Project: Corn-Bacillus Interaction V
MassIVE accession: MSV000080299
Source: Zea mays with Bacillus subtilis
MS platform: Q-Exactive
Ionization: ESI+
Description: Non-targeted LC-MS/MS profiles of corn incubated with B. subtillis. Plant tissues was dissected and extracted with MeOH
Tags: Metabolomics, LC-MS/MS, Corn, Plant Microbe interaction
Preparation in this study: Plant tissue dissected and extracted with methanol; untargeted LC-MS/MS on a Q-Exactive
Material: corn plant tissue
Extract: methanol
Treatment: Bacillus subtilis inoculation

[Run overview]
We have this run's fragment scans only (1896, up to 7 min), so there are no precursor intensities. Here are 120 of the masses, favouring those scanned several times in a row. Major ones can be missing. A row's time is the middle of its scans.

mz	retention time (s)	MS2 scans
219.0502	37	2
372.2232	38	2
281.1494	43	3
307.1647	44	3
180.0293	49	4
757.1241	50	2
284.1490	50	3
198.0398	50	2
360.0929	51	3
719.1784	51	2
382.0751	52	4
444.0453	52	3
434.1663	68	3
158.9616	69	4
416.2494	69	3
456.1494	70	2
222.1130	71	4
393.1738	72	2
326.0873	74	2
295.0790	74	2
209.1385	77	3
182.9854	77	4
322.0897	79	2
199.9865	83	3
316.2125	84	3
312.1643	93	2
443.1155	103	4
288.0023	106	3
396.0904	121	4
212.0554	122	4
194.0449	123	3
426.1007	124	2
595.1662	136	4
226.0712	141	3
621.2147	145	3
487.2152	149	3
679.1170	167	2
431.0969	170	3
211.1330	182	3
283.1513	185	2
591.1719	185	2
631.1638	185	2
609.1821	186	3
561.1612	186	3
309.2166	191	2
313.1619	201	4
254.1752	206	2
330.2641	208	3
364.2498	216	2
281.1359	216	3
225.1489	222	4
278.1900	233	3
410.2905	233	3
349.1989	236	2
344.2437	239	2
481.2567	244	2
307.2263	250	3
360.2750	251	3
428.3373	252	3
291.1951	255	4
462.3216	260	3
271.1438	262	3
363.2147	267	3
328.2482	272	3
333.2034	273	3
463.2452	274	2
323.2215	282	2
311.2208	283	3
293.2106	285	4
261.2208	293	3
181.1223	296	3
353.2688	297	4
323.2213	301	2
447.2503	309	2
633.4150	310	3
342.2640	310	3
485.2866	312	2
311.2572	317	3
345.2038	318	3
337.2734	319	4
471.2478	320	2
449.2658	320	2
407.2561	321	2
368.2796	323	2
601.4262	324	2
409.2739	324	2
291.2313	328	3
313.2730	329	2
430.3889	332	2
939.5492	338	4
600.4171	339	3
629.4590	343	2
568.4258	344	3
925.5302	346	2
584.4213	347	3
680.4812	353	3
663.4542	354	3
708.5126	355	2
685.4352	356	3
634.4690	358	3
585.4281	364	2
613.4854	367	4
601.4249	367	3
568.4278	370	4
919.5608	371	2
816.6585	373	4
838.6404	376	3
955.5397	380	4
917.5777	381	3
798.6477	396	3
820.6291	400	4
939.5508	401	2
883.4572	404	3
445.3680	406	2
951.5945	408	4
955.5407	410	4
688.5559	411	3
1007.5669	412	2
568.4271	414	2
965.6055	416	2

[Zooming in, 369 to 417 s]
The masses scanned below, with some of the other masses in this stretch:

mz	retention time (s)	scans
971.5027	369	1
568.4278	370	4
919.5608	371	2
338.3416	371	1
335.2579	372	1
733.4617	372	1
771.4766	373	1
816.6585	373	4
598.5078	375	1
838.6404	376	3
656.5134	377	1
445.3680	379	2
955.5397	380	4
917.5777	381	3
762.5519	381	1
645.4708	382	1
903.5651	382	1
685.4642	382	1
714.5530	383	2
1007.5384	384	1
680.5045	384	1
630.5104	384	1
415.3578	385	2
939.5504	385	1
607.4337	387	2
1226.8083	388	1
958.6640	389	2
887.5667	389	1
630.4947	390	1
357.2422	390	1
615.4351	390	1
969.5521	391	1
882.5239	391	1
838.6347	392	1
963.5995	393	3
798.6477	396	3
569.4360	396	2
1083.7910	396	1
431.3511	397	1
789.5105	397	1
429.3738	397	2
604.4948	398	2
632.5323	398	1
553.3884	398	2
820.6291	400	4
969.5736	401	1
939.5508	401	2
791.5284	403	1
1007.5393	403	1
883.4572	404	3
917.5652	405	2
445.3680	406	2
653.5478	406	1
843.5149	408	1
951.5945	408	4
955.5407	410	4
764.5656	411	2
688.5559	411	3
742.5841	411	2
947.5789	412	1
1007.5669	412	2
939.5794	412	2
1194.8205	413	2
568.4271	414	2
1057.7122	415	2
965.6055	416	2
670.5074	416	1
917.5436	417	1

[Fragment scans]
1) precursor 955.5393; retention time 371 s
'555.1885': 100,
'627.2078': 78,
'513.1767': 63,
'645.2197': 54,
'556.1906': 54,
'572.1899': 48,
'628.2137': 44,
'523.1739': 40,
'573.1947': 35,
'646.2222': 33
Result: No confident formula. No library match.

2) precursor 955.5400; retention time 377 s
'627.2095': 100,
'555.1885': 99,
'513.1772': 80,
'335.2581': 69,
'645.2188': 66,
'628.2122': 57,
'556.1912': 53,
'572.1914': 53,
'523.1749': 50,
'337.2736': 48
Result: No confident formula. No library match.

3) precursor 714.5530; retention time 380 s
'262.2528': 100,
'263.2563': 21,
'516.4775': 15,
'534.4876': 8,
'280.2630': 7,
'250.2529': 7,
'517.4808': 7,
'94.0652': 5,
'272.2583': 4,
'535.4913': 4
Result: Tentatively the lipid HexCer 34:2;O3 (C40H75NO9, [M+H]+). Confidence 0.52.
Assigned peaks:
- 94.0652: C6H8N+
- 250.2529: C17H32N+
- 262.2528: C18H32N+
- 272.2583: C16H34NO2+
- 280.2630: C18H34NO+
- 516.4775: C34H62NO2+
- 534.4876: C34H64NO3+

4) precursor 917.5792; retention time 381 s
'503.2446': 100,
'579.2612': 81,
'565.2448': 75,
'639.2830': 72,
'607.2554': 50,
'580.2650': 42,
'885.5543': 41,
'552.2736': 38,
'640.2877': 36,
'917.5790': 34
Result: Tentative composition C56H77N4O7+. Confidence 0.54.
Structure candidates for C56H76N4O7 [M+H]+, most likely first:
- C=Cc1c(C)c2cc3nc(c4c5nc(cc6[nH]c(cc1[nH]2)c(C)c6CC)C(C)=C5C(=O)OC4(OC)C(=O)OC)C(CCC(=O)OCC=C(C)CCCC(C)CCCC(C)CCCC(C)C)C3C (26%)
- C=Cc1c2[nH]c(c1C)C=C1N=C(C(=C(O)C(=O)OC)C3=NC(=CC4=NC(=C2)C(C)=C4CC)C(C)=C3C(=O)OC)C(CCC(=O)OCC=C(C)CCCC(C)CCCC(C)CCCC(C)C)C1C (4%)
- something else (70%)
Assigned peaks:
- 565.2448: C33H33N4O5+
- 579.2612: C34H35N4O5+
- 580.2650: C34H36N4O5+•
- 607.2554: C35H35N4O6+
- 639.2830: C36H39N4O7+
- 640.2877: C36H40N4O7+•
- 885.5543: C55H73N4O6+ loss of CH4O
- 917.5790: C56H77N4O7+ (precursor)

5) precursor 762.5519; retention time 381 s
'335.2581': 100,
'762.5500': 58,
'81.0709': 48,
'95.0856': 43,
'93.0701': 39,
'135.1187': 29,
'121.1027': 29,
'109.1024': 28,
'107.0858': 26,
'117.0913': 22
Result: By mass alone: 107.0858 C8H11+, 95.0856 C7H11+, 93.0701 C7H9+, 81.0709 C6H9+. No confident formula. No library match.

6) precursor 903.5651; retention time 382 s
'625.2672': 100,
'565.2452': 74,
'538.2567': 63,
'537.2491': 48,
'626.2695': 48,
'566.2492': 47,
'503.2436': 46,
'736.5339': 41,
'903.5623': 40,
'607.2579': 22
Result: Tentative composition C55H75N4O7+. A better scan would help confirm this. Confidence 0.72.
Assigned peaks:
- 537.2491: C32H33N4O4+
- 565.2452: C33H33N4O5+
- 566.2492: C33H34N4O5+•
- 607.2579: C35H35N4O6+
- 625.2672: C35H37N4O7+
- 903.5623: C55H75N4O7+ (precursor)

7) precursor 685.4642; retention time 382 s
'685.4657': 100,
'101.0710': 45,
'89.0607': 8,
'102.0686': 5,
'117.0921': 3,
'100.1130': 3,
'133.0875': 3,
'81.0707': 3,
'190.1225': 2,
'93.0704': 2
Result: By mass alone: 117.0921 C6H13O2+, 101.0710 C4H9N2O+, 100.1130 C6H14N+, 89.0607 C4H9O2+, 81.0707 C6H9+. Often a marker: 89.0607 (polyethylene glycol unit); isomers are possible. No confident formula. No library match.

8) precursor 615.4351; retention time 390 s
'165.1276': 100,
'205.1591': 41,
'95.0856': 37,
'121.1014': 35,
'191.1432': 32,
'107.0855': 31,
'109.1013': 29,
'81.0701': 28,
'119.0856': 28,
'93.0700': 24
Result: By mass alone: 121.1014 C9H13+, 119.0856 C9H11+, 109.1013 C8H13+, 107.0855 C8H11+, 95.0856 C7H11+, 93.0700 C7H9+, 81.0701 C6H9+. No confident formula. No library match.

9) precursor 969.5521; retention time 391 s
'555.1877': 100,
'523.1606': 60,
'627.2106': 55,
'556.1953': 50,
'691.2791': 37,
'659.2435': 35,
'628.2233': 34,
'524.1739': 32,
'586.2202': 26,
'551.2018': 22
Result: No confident formula. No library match.

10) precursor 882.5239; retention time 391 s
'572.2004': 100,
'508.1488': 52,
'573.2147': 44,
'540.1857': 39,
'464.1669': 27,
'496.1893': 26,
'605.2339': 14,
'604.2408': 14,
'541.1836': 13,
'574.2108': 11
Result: No confident formula. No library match.

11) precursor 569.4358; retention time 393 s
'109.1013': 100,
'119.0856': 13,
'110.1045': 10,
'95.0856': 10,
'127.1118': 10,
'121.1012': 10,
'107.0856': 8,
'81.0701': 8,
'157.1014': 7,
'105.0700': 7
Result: Likely formula C40H56O2 ([M+H]+, ion C40H57O2+). A better scan would help confirm this. Confidence 0.80.
Structure candidates for C40H56O2 [M+H]+, most likely first:
- Zeaxanthin, CC(C=CC=C(C)C=CC1=C(C)CC(O)CC1(C)C)=CC=CC=C(C)C=CC=C(C)C=CC1=C(C)CC(O)CC1(C)C (26%)
- CC(C=CC=C(C)C=CC1=C(C)CCCC1(C)C)=CC=CC=C(C)C=CC=C(C)C1=CC2C(C)(C)CC(O)CC2(C)O1 (4%)
- Cryptocapsin, CC(C=CC=C(C)C=CC(=O)C1(C)CC(O)CC1(C)C)=CC=CC=C(C)C=CC=C(C)C=CC1=C(C)CCCC1(C)C (3%)
- something else (67%)
Assigned peaks:
- 81.0701: C6H9+
- 95.0856: C7H11+
- 105.0700: C8H9+
- 107.0856: C8H11+
- 109.1013: C8H13+
- 119.0856: C9H11+
- 121.1012: C9H13+
- 127.1118: C8H15O+
- 157.1014: C12H13+

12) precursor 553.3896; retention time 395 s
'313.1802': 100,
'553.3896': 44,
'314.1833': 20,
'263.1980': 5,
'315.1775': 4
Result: Likely formula C30H58O5S ([M+Na]+, ion C30H58NaO5S+). Confidence 0.71.
Structure candidates for C30H58O5S [M+Na]+, most likely first:
- Didodecyl 3,3'-sulphinylbispropionate, CCCCCCCCCCCCOC(=O)CC[S+]([O-])CCC(=O)OCCCCCCCCCCCC (37%)
- something else (63%)
Assigned peaks:
- 263.1980: C15H28NaO2+
- 313.1802: C15H30NaO3S+
- 553.3896: C30H58NaO5S+ (precursor)

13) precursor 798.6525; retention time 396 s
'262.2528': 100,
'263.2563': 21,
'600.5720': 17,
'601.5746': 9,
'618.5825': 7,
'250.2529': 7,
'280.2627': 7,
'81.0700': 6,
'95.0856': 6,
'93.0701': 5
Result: Tentatively the lipid HexCer 40:2;O3 (C46H87NO9, [M+H]+). Confidence 0.51.
Assigned peaks:
- 81.0700: C6H9+
- 93.0701: C7H9+
- 95.0856: C7H11+
- 250.2529: C17H32N+
- 262.2528: C18H32N+
- 280.2627: C18H34NO+
- 600.5720: C40H74NO2+
- 618.5825: C40H76NO3+

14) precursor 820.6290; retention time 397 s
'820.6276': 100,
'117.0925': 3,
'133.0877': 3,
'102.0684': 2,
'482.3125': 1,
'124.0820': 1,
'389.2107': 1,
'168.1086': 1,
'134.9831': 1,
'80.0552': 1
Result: Comes out with scan 13, and the two masses fit one molecule, C46H87NO9, as [M+H]+ there and [M+Na]+ here. So this ion is probably C46H87NNaO9+.
Assigned peaks:
- 482.3125: C26H44NO7+
- 820.6276: C46H87NNaO9+ (precursor)

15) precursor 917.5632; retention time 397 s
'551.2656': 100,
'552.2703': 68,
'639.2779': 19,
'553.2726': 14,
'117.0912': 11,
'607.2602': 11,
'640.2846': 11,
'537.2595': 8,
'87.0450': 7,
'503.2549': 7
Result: By mass alone: 87.0450 C4H7O2+. No confident formula. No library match.

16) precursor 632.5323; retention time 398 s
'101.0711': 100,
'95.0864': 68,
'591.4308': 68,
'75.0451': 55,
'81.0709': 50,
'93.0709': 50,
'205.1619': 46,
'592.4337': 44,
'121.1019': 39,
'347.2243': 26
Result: By mass alone: 121.1019 C9H13+, 101.0711 C4H9N2O+, 95.0864 C7H11+, 93.0709 C7H9+, 81.0709 C6H9+, 75.0451 C3H7O2+. No confident formula. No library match.

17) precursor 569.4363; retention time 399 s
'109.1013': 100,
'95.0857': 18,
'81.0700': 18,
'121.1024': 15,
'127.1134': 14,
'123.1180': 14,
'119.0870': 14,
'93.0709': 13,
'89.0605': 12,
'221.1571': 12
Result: By mass alone: 109.1013 C8H13+, 95.0857 C7H11+, 93.0709 C7H9+, 89.0605 C4H9O2+, 81.0700 C6H9+. No confident formula. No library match.

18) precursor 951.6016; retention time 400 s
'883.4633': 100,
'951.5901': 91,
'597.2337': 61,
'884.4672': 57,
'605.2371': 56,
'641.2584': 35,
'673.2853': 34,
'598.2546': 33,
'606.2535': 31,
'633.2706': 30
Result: No confident formula. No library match.

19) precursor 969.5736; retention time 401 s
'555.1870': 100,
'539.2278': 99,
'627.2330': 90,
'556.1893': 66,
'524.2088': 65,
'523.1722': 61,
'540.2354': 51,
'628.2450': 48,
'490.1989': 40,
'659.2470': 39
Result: Tentative composition C57H78N4NaO8+. Another ion of the same compound would help confirm this. Confidence 0.62.
Assigned peaks:
- 627.2330: C38H36NaO7+
- 628.2450: C36H35N3NaO6+
- 659.2470: C36H36N4NaO7+

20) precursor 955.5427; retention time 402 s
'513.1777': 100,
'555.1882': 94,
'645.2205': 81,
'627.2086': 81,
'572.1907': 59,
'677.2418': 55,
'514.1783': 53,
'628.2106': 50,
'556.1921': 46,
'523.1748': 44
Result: No confident formula. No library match.

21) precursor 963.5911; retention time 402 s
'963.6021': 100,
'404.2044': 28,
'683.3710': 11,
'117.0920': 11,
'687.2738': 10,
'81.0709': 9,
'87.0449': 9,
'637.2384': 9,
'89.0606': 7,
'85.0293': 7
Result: By mass alone: 117.0920 C6H13O2+, 89.0606 C4H9O2+, 87.0449 C4H7O2+, 85.0293 C4H5O2+, 81.0709 C6H9+. Often a marker: 89.0606 (polyethylene glycol unit); isomers are possible. No confident formula. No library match.

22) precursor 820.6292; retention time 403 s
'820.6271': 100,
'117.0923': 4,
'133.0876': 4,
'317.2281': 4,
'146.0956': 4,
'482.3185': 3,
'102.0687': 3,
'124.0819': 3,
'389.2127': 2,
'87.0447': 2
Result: Elutes with scan 13, and together they fit one molecule, C46H87NO9, as [M+H]+ there and [M+Na]+ here. The ion is then C46H87NNaO9+.
Assigned peaks:
- 87.0447: C4H7O2+
- 146.0956: C10H12N+
- 317.2281: C24H29+
- 820.6271: C46H87NNaO9+ (precursor)

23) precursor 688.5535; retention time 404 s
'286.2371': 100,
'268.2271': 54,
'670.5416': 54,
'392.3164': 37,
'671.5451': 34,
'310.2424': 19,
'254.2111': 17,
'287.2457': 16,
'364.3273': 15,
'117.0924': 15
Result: Mass differences fit H2O to 670.5416. Candidate ion formulas, none certain: C42H74NO6+, score 0.86. The first would be C42H73NO6 as [M+H]+. Assuming C42H74NO6+: peaks explained: 670.5416 C42H72NO5+, 392.3164 C24H42NO3+, 286.2371 C16H32NO3+, 268.2271 C16H30NO2+, 254.2111 C15H28NO2+. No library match.

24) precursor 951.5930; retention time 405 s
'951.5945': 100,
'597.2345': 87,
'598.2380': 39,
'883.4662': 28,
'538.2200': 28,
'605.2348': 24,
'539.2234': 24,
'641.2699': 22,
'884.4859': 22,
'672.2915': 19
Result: No confident formula. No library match.

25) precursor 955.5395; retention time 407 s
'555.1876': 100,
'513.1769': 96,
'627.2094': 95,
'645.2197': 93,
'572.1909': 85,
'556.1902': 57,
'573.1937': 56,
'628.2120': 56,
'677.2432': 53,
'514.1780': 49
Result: No confident formula. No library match.

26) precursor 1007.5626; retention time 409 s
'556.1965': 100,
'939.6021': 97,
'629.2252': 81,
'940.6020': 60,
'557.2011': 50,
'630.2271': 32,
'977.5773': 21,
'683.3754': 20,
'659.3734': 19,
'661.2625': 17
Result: No confident formula. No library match.

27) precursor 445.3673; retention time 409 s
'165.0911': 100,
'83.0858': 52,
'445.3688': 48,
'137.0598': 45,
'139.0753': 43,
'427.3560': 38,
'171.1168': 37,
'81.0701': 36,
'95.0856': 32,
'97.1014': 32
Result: Ion formula C29H49O3+; adduct and structure open. A better scan would help confirm this. Confidence 0.95.
Assigned peaks:
- 81.0701: C6H9+
- 83.0858: C6H11+
- 95.0856: C7H11+
- 97.1014: C7H13+
- 137.0598: C8H9O2+
- 139.0753: C8H11O2+
- 165.0911: C10H13O2+
- 171.1168: C13H15+
- 427.3560: C29H47O2+ loss of H2O
- 445.3688: C29H49O3+ (precursor)

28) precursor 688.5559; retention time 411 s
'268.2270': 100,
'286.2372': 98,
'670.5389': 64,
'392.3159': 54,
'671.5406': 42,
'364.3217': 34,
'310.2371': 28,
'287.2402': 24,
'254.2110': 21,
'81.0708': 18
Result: By mass alone: 81.0708 C6H9+. No confident formula. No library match.

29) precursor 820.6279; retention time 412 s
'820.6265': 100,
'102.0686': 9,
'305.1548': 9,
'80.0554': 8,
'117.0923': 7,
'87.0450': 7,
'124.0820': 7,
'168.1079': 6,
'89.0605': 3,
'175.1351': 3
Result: This mass peaks at the same time as that of scan 13, and together they fit one molecule, C46H87NO9, as [M+H]+ there and [M+Na]+ here. Likely the lipid HexCer 40:2;O3 (C46H87NO9, [M+Na]+). Another ion of the same compound would help confirm this. Confidence 0.89.
Assigned peaks:
- 87.0450: C4H7O2+
- 175.1351: C12H17N+•
- 305.1548: C21H21O2+
- 820.6265: C46H87NNaO9+ (precursor)

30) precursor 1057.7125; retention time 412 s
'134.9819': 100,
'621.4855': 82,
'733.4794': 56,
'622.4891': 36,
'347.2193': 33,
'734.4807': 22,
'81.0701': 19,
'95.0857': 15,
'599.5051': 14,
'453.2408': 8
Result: By mass alone: 95.0857 C7H11+, 81.0701 C6H9+. No confident formula. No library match.

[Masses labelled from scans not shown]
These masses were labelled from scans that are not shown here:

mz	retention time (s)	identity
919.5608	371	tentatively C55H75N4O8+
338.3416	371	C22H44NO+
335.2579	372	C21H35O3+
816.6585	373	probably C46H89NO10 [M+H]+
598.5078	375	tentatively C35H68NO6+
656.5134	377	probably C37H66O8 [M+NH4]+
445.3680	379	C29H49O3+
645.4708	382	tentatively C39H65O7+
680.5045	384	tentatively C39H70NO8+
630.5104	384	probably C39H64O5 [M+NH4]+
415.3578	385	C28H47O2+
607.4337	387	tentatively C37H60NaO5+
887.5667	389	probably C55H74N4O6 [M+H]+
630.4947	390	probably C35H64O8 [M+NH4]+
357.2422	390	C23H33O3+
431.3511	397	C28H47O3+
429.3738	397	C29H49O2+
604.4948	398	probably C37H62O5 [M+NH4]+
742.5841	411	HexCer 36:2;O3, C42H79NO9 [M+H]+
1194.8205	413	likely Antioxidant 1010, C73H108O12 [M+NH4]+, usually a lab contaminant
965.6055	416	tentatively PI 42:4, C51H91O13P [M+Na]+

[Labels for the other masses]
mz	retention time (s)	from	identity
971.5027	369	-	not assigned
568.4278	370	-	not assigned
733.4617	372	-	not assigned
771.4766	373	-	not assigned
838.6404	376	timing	probably [M+Na]+ of the molecule that gives 816.6585 (C46H89NO10)
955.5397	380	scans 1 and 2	not assigned
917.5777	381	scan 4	tentatively C56H77N4O7+
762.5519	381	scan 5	not assigned
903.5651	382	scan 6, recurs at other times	tentatively C55H75N4O7+ (perhaps background, or a peak's tail)
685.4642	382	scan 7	not assigned
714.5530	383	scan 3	tentatively HexCer 34:2;O3, C40H75NO9 [M+H]+
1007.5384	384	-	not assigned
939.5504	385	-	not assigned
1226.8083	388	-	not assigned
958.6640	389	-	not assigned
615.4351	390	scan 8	not assigned
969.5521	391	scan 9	not assigned
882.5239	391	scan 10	not assigned
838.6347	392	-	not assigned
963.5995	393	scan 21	not assigned
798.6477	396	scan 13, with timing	probably [M+H]+ of the molecule that gives 820.6291 (likely HexCer 40:2;O3)
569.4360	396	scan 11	probably C40H56O2 [M+H]+
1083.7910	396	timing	probably [2M+Na]+ of the molecule that gives 553.3884 (C30H58O5S)
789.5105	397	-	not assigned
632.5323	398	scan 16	not assigned
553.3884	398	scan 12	probably C30H58O5S [M+Na]+
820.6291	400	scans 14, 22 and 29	likely HexCer 40:2;O3, C46H87NO9 [M+Na]+
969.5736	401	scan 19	tentatively C57H78N4NaO8+
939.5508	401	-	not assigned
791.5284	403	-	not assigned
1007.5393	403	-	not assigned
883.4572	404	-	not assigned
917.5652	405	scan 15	not assigned
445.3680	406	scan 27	probably C29H49O3+
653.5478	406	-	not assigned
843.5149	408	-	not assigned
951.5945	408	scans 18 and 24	not assigned
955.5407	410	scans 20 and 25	not assigned
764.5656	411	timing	probably [M+Na]+ of the molecule that gives 742.5841 (HexCer 36:2;O3)
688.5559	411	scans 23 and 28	not assigned
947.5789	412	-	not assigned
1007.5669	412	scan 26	not assigned
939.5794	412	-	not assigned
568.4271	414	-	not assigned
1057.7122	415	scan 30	not assigned
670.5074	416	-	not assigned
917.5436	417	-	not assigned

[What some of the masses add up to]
- At 373 s, 2 masses probably come from one molecule, C46H89NO10: 816.6585 [M+H]+ and 838.6404 [M+Na]+.
- At 398 s, 2 masses probably come from one molecule, C30H58O5S: 553.3884 [M+Na]+ and 1083.7910 [2M+Na]+.
- At 400 s, 2 masses probably come from one molecule, likely HexCer 40:2;O3 (C46H87NO9): 820.6291 [M+Na]+ and 798.6477 [M+H]+.
- At 411 s, 2 masses probably come from one molecule, HexCer 36:2;O3 (C42H79NO9): 742.5841 [M+H]+ and 764.5656 [M+Na]+.